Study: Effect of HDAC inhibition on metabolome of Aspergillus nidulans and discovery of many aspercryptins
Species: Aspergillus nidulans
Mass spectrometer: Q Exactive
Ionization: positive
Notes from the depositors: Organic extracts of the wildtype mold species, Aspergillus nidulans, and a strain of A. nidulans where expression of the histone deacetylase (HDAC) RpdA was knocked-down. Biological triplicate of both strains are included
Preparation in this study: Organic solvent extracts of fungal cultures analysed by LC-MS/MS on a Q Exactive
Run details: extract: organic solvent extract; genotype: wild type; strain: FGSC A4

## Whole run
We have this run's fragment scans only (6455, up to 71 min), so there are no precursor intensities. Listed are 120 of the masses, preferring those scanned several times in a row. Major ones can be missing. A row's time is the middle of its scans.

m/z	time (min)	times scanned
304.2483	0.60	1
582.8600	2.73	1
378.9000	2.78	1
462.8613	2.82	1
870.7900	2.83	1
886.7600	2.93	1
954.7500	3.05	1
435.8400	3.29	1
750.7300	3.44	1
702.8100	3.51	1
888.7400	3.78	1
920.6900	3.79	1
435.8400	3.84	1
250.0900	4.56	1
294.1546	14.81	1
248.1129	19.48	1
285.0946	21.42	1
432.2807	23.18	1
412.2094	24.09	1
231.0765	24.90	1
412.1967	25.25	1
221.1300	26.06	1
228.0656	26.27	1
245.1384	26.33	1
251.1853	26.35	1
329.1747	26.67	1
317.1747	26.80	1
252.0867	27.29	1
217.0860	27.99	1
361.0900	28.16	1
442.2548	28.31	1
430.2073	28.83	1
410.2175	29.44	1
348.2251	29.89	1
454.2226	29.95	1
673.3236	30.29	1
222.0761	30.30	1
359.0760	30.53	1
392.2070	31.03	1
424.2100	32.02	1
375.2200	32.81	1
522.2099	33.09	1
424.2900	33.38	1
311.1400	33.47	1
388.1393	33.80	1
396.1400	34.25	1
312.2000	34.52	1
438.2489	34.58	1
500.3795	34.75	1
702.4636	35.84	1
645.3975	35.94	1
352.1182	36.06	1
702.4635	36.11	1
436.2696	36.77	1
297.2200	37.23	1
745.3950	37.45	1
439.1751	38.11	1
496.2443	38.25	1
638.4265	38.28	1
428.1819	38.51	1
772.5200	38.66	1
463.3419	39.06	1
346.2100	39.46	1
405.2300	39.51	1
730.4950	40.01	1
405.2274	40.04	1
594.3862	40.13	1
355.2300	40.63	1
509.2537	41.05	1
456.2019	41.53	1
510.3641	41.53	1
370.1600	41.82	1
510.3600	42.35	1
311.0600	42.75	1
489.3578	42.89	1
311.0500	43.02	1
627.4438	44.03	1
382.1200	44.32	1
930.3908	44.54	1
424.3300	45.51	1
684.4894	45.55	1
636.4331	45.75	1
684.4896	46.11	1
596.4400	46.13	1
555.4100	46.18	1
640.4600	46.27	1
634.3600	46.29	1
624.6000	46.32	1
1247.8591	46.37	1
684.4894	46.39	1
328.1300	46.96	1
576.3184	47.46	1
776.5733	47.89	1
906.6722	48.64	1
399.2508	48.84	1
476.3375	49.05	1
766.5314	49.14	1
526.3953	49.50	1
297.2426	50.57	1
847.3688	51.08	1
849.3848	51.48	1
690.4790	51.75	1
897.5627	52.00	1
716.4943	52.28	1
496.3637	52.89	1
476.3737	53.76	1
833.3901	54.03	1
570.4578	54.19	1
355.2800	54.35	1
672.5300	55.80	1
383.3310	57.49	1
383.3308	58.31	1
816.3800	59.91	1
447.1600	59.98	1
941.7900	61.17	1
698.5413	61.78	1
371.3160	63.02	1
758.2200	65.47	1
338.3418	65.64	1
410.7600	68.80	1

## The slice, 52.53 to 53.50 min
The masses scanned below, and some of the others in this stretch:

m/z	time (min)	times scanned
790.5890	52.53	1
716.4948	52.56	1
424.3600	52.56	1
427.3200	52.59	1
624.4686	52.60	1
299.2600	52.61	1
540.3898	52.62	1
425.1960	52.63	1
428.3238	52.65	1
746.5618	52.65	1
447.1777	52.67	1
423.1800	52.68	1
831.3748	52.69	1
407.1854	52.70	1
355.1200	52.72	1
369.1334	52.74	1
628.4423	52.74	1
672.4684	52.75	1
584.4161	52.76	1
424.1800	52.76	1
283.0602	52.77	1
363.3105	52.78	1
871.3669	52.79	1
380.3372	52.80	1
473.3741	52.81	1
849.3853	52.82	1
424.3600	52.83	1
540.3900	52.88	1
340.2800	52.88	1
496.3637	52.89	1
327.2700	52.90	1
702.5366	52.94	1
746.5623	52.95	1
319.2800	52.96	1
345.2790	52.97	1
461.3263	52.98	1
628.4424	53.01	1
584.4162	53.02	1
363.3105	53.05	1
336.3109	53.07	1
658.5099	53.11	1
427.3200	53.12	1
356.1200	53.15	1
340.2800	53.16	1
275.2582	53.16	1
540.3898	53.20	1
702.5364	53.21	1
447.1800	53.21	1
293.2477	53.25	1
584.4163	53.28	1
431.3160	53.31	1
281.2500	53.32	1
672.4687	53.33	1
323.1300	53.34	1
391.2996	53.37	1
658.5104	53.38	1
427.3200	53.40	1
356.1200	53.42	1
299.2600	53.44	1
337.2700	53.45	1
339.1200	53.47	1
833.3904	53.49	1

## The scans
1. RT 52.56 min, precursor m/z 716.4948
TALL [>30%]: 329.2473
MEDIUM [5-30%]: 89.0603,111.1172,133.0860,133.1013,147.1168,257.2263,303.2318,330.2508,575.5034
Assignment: Best ion formula, uncertain: C38H70NO11+. Estimated probability 0.69.
Annotated peaks:
- m/z 111.1172 C8H15+
- m/z 133.1013 C10H13+
- m/z 147.1168 C11H15+
- m/z 257.2263 C19H29+
- m/z 303.2318 C20H31O2+
- m/z 329.2473 C22H33O2+
- m/z 575.5034 C37H67O4+

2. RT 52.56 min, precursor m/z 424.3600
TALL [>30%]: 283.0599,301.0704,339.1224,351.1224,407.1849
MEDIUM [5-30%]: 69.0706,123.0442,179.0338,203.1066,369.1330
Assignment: Small ions: 69.0706 C5H9+. No formula scored well. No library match.

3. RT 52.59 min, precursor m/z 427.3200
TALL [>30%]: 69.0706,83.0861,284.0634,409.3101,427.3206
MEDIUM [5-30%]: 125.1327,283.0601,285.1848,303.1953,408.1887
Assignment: The ion is C28H43O3+. Estimated probability 0.95.
Annotated peaks:
- m/z 69.0706 C5H9+
- m/z 83.0861 C6H11+
- m/z 125.1327 C9H17+
- m/z 285.1848 C19H25O2+
- m/z 303.1953 C19H27O3+
- m/z 409.3101 C28H41O2+ (loss of H2O)
- m/z 427.3206 C28H43O3+ (precursor)

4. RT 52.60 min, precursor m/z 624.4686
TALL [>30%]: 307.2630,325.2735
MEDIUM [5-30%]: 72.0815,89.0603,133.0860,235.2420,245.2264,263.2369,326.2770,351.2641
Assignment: Likely formula C32H62O10 ([M+NH4]+, ion C32H66NO10+). Estimated probability 0.90.
Annotated peaks:
- m/z 89.0603 C4H9O2+
- m/z 133.0860 C6H13O3+
- m/z 235.2420 C17H31+
- m/z 245.2264 C18H29+
- m/z 263.2369 C18H31O+
- m/z 307.2630 C20H35O2+
- m/z 325.2735 C20H37O3+

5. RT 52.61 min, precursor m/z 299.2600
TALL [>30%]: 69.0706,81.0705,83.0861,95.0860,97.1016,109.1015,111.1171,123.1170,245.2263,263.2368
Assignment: The ion is C18H35O3+. Estimated probability 1.00.
Annotated peaks:
- m/z 69.0706 C5H9+
- m/z 81.0705 C6H9+
- m/z 83.0861 C6H11+
- m/z 95.0860 C7H11+
- m/z 97.1016 C7H13+
- m/z 109.1015 C8H13+
- m/z 111.1171 C8H15+
- m/z 123.1170 C9H15+
- m/z 245.2263 C18H29+ (loss of 3 H2O)
- m/z 263.2368 C18H31O+ (loss of 2 H2O)

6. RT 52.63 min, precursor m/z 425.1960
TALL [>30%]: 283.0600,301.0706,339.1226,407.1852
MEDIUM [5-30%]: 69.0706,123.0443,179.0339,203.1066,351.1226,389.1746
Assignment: The ion is C25H29O6+. Estimated probability 1.00.
Annotated peaks:
- m/z 69.0706 C5H9+
- m/z 123.0443 C7H7O2+
- m/z 179.0339 C9H7O4+
- m/z 203.1066 C13H15O2+
- m/z 283.0600 C16H11O5+
- m/z 301.0706 C16H13O6+
- m/z 339.1226 C20H19O5+ (loss of C5H10O)
- m/z 351.1226 C21H19O5+ (loss of C4H10O)
- m/z 389.1746 C25H25O4+ (loss of 2 H2O)
- m/z 407.1852 C25H27O5+ (loss of H2O)

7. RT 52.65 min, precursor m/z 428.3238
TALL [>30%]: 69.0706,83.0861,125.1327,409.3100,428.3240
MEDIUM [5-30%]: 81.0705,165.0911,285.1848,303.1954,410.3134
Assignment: Best ion formula, uncertain: C20H46NO8+. This spectrum alone may not be enough to confirm it. Estimated probability 0.55.
Annotated peaks:
- m/z 69.0706 C5H9+
- m/z 81.0705 C6H9+
- m/z 83.0861 C6H11+
- m/z 125.1327 C9H17+
- m/z 165.0911 C10H13O2+
- m/z 410.3134 C20H44NO7+ (loss of H2O)
- m/z 428.3240 C20H46NO8+ (precursor)

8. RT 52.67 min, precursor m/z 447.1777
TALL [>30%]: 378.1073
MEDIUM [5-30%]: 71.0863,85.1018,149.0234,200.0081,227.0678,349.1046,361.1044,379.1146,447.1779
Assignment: Tentatively arugosin A (hydroxy-aldehyde form), CC(C)=CCOc1c(C)cc(O)c(C(=O)c2c(O)ccc(CC=C(C)C)c2O)c1C=O or a related isomer (C25H28O6, [M+Na]+). Estimated probability 0.51.
Structure candidates for C25H28O6 [M+Na]+, most likely first:
- arugosin A (hydroxy-aldehyde form), CC(C)=CCOc1c(C)cc(O)c(C(=O)c2c(O)ccc(CC=C(C)C)c2O)c1C=O, p=0.41
- arugosin A (lactol form), CC(C)=CCOc1c(C)cc(O)c2c1C(O)Oc1ccc(CC=C(C)C)c(O)c1C2=O, p=0.03
- arugosin B, CC(C)=CCOc1c(C)cc(O)c2c1C(O)Oc1c(CC=C(C)C)ccc(O)c1C2=O, p=0.03
- Varioxiranol I, CC(C)=CCOc1c(C)cc(O)c2c1C(O)c1c(O)ccc(CC=C(C)C)c1OC2=O, p=0.03
- something else, p=0.50
Annotated peaks:
- m/z 71.0863 C5H11+
- m/z 85.1018 C6H13+
- m/z 149.0234 C8H5O3+
- m/z 200.0081 C9H5NaO4+•
- m/z 227.0678 C12H12NaO3+
- m/z 349.1046 C19H18NaO5+ (loss of C6H10O)
- m/z 361.1044 C20H18NaO5+ (loss of C5H10O)
- m/z 378.1073 C20H19NaO6+•
- m/z 379.1146 C20H20NaO6+ (loss of C5H8)
- m/z 447.1779 C25H28NaO6+ (precursor)

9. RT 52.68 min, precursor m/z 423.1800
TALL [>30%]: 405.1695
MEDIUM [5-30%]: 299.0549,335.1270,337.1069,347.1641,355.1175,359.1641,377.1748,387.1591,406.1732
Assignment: Likely formula C25H26O6 ([M+H]+, ion C25H27O6+). Estimated probability 0.95.
Annotated peaks:
- m/z 299.0549 C16H11O6+
- m/z 335.1270 C21H19O4+ (loss of C4H8O2)
- m/z 337.1069 C20H17O5+ (loss of C5H10O)
- m/z 347.1641 C23H23O3+ (loss of C2H4O3)
- m/z 355.1175 C20H19O6+ (loss of C5H8)
- m/z 359.1641 C24H23O3+ (loss of CH2O2 + H2O)
- m/z 377.1748 C24H25O4+ (loss of CH2O2)
- m/z 387.1591 C25H23O4+ (loss of 2 H2O)
- m/z 405.1695 C25H25O5+ (loss of H2O)

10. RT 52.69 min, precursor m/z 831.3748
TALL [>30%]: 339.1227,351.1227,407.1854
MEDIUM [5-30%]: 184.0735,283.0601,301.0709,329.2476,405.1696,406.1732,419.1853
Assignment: No formula scored well. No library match.

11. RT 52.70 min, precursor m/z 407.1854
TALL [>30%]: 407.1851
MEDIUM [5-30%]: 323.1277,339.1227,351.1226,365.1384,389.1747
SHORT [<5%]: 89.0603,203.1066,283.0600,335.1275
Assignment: Likely formula C25H26O5 ([M+H]+, ion C25H27O5+). Estimated probability 0.96.
Annotated peaks:
- m/z 203.1066 C13H15O2+
- m/z 283.0600 C16H11O5+
- m/z 323.1277 C20H19O4+ (loss of C5H8O)
- m/z 335.1275 C21H19O4+ (loss of C4H8O)
- m/z 339.1227 C20H19O5+ (loss of C5H8)
- m/z 351.1226 C21H19O5+ (loss of C4H8)
- m/z 365.1384 C22H21O5+ (loss of C3H6)
- m/z 389.1747 C25H25O4+ (loss of H2O)
- m/z 407.1851 C25H27O5+ (precursor)

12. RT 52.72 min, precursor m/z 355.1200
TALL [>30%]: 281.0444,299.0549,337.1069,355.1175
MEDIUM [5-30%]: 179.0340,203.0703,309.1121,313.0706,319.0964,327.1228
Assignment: Reads as metal adduct ion. Estimated probability 0.54.

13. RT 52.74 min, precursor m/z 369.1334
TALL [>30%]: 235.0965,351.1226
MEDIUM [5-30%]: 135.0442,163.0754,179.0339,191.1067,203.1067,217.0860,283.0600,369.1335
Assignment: The ion is C21H21O6+. Estimated probability 1.00.
Annotated peaks:
- m/z 135.0442 C8H7O2+
- m/z 163.0754 C10H11O2+
- m/z 179.0339 C9H7O4+
- m/z 191.1067 C12H15O2+
- m/z 203.1067 C13H15O2+
- m/z 217.0860 C13H13O3+
- m/z 235.0965 C13H15O4+
- m/z 283.0600 C16H11O5+ (loss of C5H10O)
- m/z 351.1226 C21H19O5+ (loss of H2O)
- m/z 369.1335 C21H21O6+ (precursor)

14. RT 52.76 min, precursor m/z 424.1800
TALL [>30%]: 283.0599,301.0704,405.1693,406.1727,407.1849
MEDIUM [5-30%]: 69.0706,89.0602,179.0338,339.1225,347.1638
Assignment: Reads as metal adduct ion. Estimated probability 0.50.

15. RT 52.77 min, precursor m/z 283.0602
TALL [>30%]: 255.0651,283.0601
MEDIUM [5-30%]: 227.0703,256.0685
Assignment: The ion is C16H11O5+. Estimated probability 1.00.
Annotated peaks:
- m/z 227.0703 C14H11O3+ (loss of C2O2)
- m/z 255.0651 C15H11O4+ (loss of CO)
- m/z 283.0601 C16H11O5+ (precursor)

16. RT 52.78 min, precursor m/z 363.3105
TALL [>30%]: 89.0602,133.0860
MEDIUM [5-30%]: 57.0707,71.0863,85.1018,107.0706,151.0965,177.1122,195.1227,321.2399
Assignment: Formula C20H42O5, ion [M+H]+. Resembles 3,6,9,12-Tetraoxatetracosan-1-ol (CCCCCCCCCCCCOCCOCCOCCOCCO) but not peak for peak; possibly an isomer. Chain, branch and double-bond positions are not determined.
Annotated peaks:
- m/z 57.0707 C4H9+
- m/z 71.0863 C5H11+
- m/z 85.1018 C6H13+
- m/z 107.0706 C4H11O3+
- m/z 151.0965 C6H15O4+
- m/z 195.1227 C8H19O5+

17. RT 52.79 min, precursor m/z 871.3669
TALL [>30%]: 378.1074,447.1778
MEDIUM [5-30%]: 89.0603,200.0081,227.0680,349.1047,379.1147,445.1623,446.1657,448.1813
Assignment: The ion is C50H56NaO12+. Estimated probability 0.98.
Annotated peaks:
- m/z 227.0680 C12H12NaO3+
- m/z 349.1047 C19H18NaO5+
- m/z 378.1074 C20H19NaO6+•
- m/z 445.1623 C25H26NaO6+

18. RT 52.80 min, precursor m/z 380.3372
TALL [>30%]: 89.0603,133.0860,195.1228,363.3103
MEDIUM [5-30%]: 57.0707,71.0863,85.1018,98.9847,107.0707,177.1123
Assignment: Comes out with scan 16, and together they fit one molecule, C20H42O5, as [M+H]+ there and [M+NH4]+ here. [M+NH4]+ of C20H42O5; probably 3,6,9,12-Tetraoxatetracosan-1-ol, CCCCCCCCCCCCOCCOCCOCCOCCO or a near isomer. Estimated probability 0.81. Likely class: Organooxygen compounds.
Annotated peaks:
- m/z 57.0707 C4H9+
- m/z 71.0863 C5H11+
- m/z 85.1018 C6H13+
- m/z 107.0707 C4H11O3+
- m/z 195.1228 C8H19O5+
- m/z 363.3103 C20H43O5+ (loss of NH3)

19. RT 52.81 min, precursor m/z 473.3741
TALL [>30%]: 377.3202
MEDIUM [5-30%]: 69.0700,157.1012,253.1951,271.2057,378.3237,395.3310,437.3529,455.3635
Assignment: The ion is C29H49N2O3+. Estimated probability 0.92. Likely class: Steroids and steroid derivatives.
Annotated peaks:
- m/z 69.0700 C5H9+
- m/z 157.1012 C12H13+
- m/z 253.1951 C19H25+
- m/z 271.2057 C19H27O+
- m/z 377.3202 C28H41+
- m/z 395.3310 C28H43O+ (loss of CH6N2O2)
- m/z 437.3529 C29H45N2O+ (loss of 2 H2O)
- m/z 455.3635 C29H47N2O2+ (loss of H2O)

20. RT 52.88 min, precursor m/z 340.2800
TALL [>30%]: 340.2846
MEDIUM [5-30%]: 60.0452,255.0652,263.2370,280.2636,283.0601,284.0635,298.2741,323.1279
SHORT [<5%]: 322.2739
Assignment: Small ions: 60.0452 C2H6NO+. No formula scored well. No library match.

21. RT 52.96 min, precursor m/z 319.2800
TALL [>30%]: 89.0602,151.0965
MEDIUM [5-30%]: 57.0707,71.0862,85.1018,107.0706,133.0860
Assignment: Small ions: 107.0706 C4H11O3+, 89.0602 C4H9O2+, 85.1018 C6H13+, 71.0862 C5H11+, 57.0707 C4H9+. Commonly read as 89.0602 (polyethylene glycol unit), though other structures fit. No formula scored well. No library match.

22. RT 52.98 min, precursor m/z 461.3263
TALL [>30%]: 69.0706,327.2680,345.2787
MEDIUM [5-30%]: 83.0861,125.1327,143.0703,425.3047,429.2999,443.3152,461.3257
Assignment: The ion is C28H45O5+. Estimated probability 0.97.
Annotated peaks:
- m/z 69.0706 C5H9+
- m/z 83.0861 C6H11+
- m/z 125.1327 C9H17+
- m/z 143.0703 C7H11O3+
- m/z 327.2680 C23H35O+
- m/z 345.2787 C23H37O2+
- m/z 425.3047 C28H41O3+ (loss of 2 H2O)
- m/z 429.2999 C27H41O4+ (loss of CH4O)
- m/z 443.3152 C28H43O4+ (loss of H2O)
- m/z 461.3257 C28H45O5+ (precursor)

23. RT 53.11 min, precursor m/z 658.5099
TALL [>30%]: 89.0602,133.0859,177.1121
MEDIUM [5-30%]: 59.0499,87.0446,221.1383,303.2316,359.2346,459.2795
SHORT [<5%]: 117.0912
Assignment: Likely formula C33H68O11 ([M+NH4]+, ion C33H72NO11+). Estimated probability 0.76. Likely class: Organooxygen compounds.
Structure candidates for C33H68O11 [M+NH4]+, most likely first:
- C13-Alcohol-10-ethoxylate, CCCCCCCCCCCCCOCCOCCOCCOCCOCCOCCOCCOCCOCCOCCO, p=0.23
- CCCCCCCCCCCC(C)OCCOCCOCCOCCOCCOCCOCCOCCOCCOCCO, p=0.20
- CC(C)CCCCCCCCCCOCCOCCOCCOCCOCCOCCOCCOCCOCCOCCO, p=0.05
- something else, p=0.52
Annotated peaks:
- m/z 59.0499 C3H7O+
- m/z 87.0446 C4H7O2+
- m/z 89.0602 C4H9O2+
- m/z 117.0912 C6H13O2+
- m/z 133.0859 C6H13O3+
- m/z 177.1121 C8H17O4+
- m/z 221.1383 C10H21O5+
- m/z 303.2316 C20H31O2+
- m/z 459.2795 C20H43O11+

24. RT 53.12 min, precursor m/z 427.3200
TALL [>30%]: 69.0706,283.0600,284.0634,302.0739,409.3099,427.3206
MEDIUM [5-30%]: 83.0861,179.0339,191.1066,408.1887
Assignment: The ion is C28H43O3+. This scan alone may not settle the call.

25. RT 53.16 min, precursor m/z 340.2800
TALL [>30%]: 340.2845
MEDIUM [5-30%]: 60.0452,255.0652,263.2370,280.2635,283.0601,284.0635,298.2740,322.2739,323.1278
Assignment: Small ions: 60.0452 C2H6NO+. No formula scored well. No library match.

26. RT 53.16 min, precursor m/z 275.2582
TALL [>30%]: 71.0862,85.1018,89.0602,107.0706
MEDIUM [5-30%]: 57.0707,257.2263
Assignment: [M+H]+ of C16H34O3; probably 2-(2-dodecoxyethoxy)ethanol, CCCCCCCCCCCCOCCOCCO or a near isomer. Estimated probability 0.76. Likely class: Organooxygen compounds.
Annotated peaks:
- m/z 57.0707 C4H9+
- m/z 71.0862 C5H11+
- m/z 85.1018 C6H13+
- m/z 107.0706 C4H11O3+

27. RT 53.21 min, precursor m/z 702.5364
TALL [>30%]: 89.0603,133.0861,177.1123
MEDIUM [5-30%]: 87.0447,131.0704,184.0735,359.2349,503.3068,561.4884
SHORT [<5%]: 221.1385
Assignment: Best ion formula, uncertain: C35H76NO12+. Estimated probability 0.58.
Structure candidates for C35H72O12 [M+NH4]+, most likely first:
- CCCCCCCCCCCCCOCCOCCOCCOCCOCCOCCOCCOCCOCCOCCOCCO, p=0.41
- something else, p=0.59
Annotated peaks:
- m/z 87.0447 C4H7O2+
- m/z 89.0603 C4H9O2+
- m/z 131.0704 C6H11O3+
- m/z 133.0861 C6H13O3+
- m/z 177.1123 C8H17O4+
- m/z 221.1385 C10H21O5+
- m/z 503.3068 C22H47O12+

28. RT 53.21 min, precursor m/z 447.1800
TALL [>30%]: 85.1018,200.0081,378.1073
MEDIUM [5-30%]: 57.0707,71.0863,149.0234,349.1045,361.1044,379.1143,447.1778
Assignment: Tentatively arugosin A (hydroxy-aldehyde form), CC(C)=CCOc1c(C)cc(O)c(C(=O)c2c(O)ccc(CC=C(C)C)c2O)c1C=O or a related isomer (C25H28O6, [M+Na]+). Estimated probability 0.51.
Structure candidates for C25H28O6 [M+Na]+, most likely first:
- arugosin A (hydroxy-aldehyde form), CC(C)=CCOc1c(C)cc(O)c(C(=O)c2c(O)ccc(CC=C(C)C)c2O)c1C=O, p=0.41
- arugosin A (lactol form), CC(C)=CCOc1c(C)cc(O)c2c1C(O)Oc1ccc(CC=C(C)C)c(O)c1C2=O, p=0.03
- arugosin B, CC(C)=CCOc1c(C)cc(O)c2c1C(O)Oc1c(CC=C(C)C)ccc(O)c1C2=O, p=0.03
- Varioxiranol I, CC(C)=CCOc1c(C)cc(O)c2c1C(O)c1c(O)ccc(CC=C(C)C)c1OC2=O, p=0.03
- something else, p=0.50
Annotated peaks:
- m/z 57.0707 C4H9+
- m/z 71.0863 C5H11+
- m/z 85.1018 C6H13+
- m/z 149.0234 C8H5O3+
- m/z 200.0081 C9H5NaO4+•
- m/z 349.1045 C19H18NaO5+ (loss of C6H10O)
- m/z 361.1044 C20H18NaO5+ (loss of C5H10O)
- m/z 378.1073 C20H19NaO6+•
- m/z 447.1778 C25H28NaO6+ (precursor)

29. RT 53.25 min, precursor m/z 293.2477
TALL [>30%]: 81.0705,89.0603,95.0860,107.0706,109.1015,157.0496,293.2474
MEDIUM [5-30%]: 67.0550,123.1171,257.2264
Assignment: Likely formula C19H32O2 ([M+H]+, ion C19H33O2+). Estimated probability 0.83.
Annotated peaks:
- m/z 67.0550 C5H7+
- m/z 81.0705 C6H9+
- m/z 95.0860 C7H11+
- m/z 109.1015 C8H13+
- m/z 123.1171 C9H15+
- m/z 257.2264 C19H29+ (loss of 2 H2O)
- m/z 293.2474 C19H33O2+ (precursor)

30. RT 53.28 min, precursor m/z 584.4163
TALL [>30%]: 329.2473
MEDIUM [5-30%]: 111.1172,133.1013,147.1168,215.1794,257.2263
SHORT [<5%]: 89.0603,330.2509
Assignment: Best ion formula, uncertain: C32H58NO8+. Much of the strong signal is not assigned to this ion.

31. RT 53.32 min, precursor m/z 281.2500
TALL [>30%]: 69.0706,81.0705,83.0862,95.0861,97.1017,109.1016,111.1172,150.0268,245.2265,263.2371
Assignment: Small ions: 97.1017 C7H13+, 95.0861 C7H11+, 83.0862 C6H11+, 81.0705 C6H9+, 69.0706 C5H9+. No formula scored well. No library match.

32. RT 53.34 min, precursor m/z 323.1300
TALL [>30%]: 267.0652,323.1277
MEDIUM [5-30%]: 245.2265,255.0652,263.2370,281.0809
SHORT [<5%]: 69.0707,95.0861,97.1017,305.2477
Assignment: Best ion formula, uncertain: C20H19O4+. Estimated probability 0.79.
Annotated peaks:
- m/z 69.0707 C5H9+
- m/z 95.0861 C7H11+
- m/z 255.0652 C15H11O4+ (loss of C5H8)
- m/z 267.0652 C16H11O4+ (loss of C4H8)
- m/z 281.0809 C17H13O4+ (loss of C3H6)
- m/z 323.1277 C20H19O4+ (precursor)

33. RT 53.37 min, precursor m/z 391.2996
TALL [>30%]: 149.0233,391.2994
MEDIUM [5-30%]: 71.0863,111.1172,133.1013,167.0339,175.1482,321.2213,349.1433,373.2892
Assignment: Best ion formula, uncertain: C28H39O+. Another ion of the same compound would help confirm this. Much of the strong signal is not assigned to this ion.

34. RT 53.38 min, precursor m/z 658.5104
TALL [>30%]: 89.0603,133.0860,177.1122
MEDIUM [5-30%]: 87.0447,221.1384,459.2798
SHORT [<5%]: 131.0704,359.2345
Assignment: Likely formula C33H68O11 ([M+NH4]+, ion C33H72NO11+). Estimated probability 0.77.
Structure candidates for C33H68O11 [M+NH4]+, most likely first:
- C13-Alcohol-10-ethoxylate, CCCCCCCCCCCCCOCCOCCOCCOCCOCCOCCOCCOCCOCCOCCO, p=0.23
- CCCCCCCCCCCC(C)OCCOCCOCCOCCOCCOCCOCCOCCOCCOCCO, p=0.20
- CC(C)CCCCCCCCCCOCCOCCOCCOCCOCCOCCOCCOCCOCCOCCO, p=0.05
- something else, p=0.52
Annotated peaks:
- m/z 87.0447 C4H7O2+
- m/z 89.0603 C4H9O2+
- m/z 131.0704 C6H11O3+
- m/z 133.0860 C6H13O3+
- m/z 177.1122 C8H17O4+
- m/z 221.1384 C10H21O5+
- m/z 459.2798 C20H43O11+

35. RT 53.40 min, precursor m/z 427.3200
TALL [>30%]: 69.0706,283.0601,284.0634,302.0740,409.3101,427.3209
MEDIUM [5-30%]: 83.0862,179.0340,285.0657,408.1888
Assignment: The ion is C28H43O3+. This scan alone may not settle the call. Much of the strong signal is not assigned to this ion.

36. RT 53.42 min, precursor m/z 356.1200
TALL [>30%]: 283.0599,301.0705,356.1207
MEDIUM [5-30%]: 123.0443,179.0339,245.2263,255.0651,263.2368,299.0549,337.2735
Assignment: No formula scored well. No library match.

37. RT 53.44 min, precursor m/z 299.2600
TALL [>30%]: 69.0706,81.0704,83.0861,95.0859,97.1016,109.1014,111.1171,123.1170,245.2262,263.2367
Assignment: The ion is C18H35O3+. Estimated probability 1.00.
Annotated peaks:
- m/z 69.0706 C5H9+
- m/z 81.0704 C6H9+
- m/z 83.0861 C6H11+
- m/z 95.0859 C7H11+
- m/z 97.1016 C7H13+
- m/z 109.1014 C8H13+
- m/z 111.1171 C8H15+
- m/z 123.1170 C9H15+
- m/z 245.2262 C18H29+ (loss of 3 H2O)
- m/z 263.2367 C18H31O+ (loss of 2 H2O)

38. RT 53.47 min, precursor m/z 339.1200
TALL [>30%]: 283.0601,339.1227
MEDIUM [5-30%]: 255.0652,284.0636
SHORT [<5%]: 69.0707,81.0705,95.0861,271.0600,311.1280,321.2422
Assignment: Small ions: 95.0861 C7H11+, 81.0705 C6H9+, 69.0707 C5H9+. No formula scored well. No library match.

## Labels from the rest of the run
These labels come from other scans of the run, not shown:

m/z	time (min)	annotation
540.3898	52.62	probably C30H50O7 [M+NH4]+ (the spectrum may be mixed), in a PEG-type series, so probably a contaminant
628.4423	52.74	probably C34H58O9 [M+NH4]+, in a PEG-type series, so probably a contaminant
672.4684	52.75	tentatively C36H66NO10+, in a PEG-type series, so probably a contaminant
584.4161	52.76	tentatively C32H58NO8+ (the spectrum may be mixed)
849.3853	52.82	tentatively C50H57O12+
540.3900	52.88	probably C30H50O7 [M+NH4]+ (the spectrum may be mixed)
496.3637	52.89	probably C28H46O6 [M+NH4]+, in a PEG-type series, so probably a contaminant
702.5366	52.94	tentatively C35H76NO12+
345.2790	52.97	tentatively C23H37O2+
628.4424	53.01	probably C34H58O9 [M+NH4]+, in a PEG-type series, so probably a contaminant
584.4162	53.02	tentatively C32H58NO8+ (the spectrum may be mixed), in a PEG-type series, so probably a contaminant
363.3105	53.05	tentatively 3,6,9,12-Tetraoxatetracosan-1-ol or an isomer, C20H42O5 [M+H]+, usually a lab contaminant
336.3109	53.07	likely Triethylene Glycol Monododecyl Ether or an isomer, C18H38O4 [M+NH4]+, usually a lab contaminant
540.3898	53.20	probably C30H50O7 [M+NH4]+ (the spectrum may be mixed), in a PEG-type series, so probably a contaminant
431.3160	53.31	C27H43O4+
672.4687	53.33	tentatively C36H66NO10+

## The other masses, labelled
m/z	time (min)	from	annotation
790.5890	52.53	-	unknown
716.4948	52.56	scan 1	tentatively C38H70NO11+, in a PEG-type series, so probably a contaminant
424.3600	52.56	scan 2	unknown
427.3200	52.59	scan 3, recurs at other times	C28H43O3+ (perhaps background, or a peak's tail)
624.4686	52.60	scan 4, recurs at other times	probably C32H62O10 [M+NH4]+ (perhaps background, or a peak's tail)
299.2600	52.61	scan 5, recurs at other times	C18H35O3+ (perhaps background, or a peak's tail)
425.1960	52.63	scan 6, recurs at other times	C25H29O6+ (perhaps background, or a peak's tail)
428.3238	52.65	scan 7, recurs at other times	tentatively C20H46NO8+ (perhaps background, or a peak's tail)
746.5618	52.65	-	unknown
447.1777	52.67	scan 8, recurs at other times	tentatively arugosin A (hydroxy-aldehyde form) or an isomer, C25H28O6 [M+Na]+ (perhaps background, or a peak's tail)
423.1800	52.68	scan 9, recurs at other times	probably C25H26O6 [M+H]+ (perhaps background, or a peak's tail)
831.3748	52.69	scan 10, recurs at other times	unknown (perhaps background, or a peak's tail)
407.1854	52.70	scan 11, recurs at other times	probably C25H26O5 [M+H]+ (perhaps background, or a peak's tail)
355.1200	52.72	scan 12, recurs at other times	probably a metal adduct ion (perhaps background, or a peak's tail)
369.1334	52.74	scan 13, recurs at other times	C21H21O6+ (perhaps background, or a peak's tail)
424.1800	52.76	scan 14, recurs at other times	probably a metal adduct ion (perhaps background, or a peak's tail)
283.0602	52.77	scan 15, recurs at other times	C16H11O5+ (perhaps background, or a peak's tail)
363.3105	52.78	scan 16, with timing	probably [M+H]+ of the molecule that gives 380.3372 (likely 3,6,9,12-Tetraoxatetracosan-1-ol or an isomer), usually a lab contaminant
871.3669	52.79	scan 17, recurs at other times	C50H56NaO12+ (perhaps background, or a peak's tail)
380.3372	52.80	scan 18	likely 3,6,9,12-Tetraoxatetracosan-1-ol or an isomer, C20H42O5 [M+NH4]+, usually a lab contaminant
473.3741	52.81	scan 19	C29H49N2O3+
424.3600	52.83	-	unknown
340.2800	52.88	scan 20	unknown
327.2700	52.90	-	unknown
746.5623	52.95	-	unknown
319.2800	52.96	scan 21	unknown
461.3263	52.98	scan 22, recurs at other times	C28H45O5+ (perhaps background, or a peak's tail)
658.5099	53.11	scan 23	probably C33H68O11 [M+NH4]+
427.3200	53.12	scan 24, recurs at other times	probably C28H43O3+ (perhaps background, or a peak's tail)
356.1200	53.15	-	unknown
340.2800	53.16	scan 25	unknown
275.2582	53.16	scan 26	likely 2-(2-dodecoxyethoxy)ethanol or an isomer, C16H34O3 [M+H]+, usually a lab contaminant
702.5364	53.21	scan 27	tentatively C35H76NO12+
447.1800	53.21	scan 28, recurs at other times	tentatively arugosin A (hydroxy-aldehyde form) or an isomer, C25H28O6 [M+Na]+ (perhaps background, or a peak's tail)
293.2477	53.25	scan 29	probably C19H32O2 [M+H]+
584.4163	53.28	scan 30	tentatively C32H58NO8+ (the spectrum may be mixed), in a PEG-type series, so probably a contaminant
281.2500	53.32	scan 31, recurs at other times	unknown (perhaps background, or a peak's tail)
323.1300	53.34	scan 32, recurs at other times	tentatively C20H19O4+ (perhaps background, or a peak's tail)
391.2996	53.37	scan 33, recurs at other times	tentatively C28H39O+ (the spectrum may be mixed) (perhaps background, or a peak's tail)
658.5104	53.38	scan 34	probably C33H68O11 [M+NH4]+
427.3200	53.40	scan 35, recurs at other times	probably C28H43O3+ (the spectrum may be mixed) (perhaps background, or a peak's tail)
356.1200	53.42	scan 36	unknown
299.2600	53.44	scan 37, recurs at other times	C18H35O3+ (perhaps background, or a peak's tail)
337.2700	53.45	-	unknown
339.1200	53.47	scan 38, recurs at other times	unknown (perhaps background, or a peak's tail)
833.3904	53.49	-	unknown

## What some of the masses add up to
- At 52.80 min, 2 masses probably come from one molecule, likely 3,6,9,12-Tetraoxatetracosan-1-ol or an isomer (C20H42O5), usually a lab contaminant: 380.3372 [M+NH4]+ and 363.3105 [M+H]+.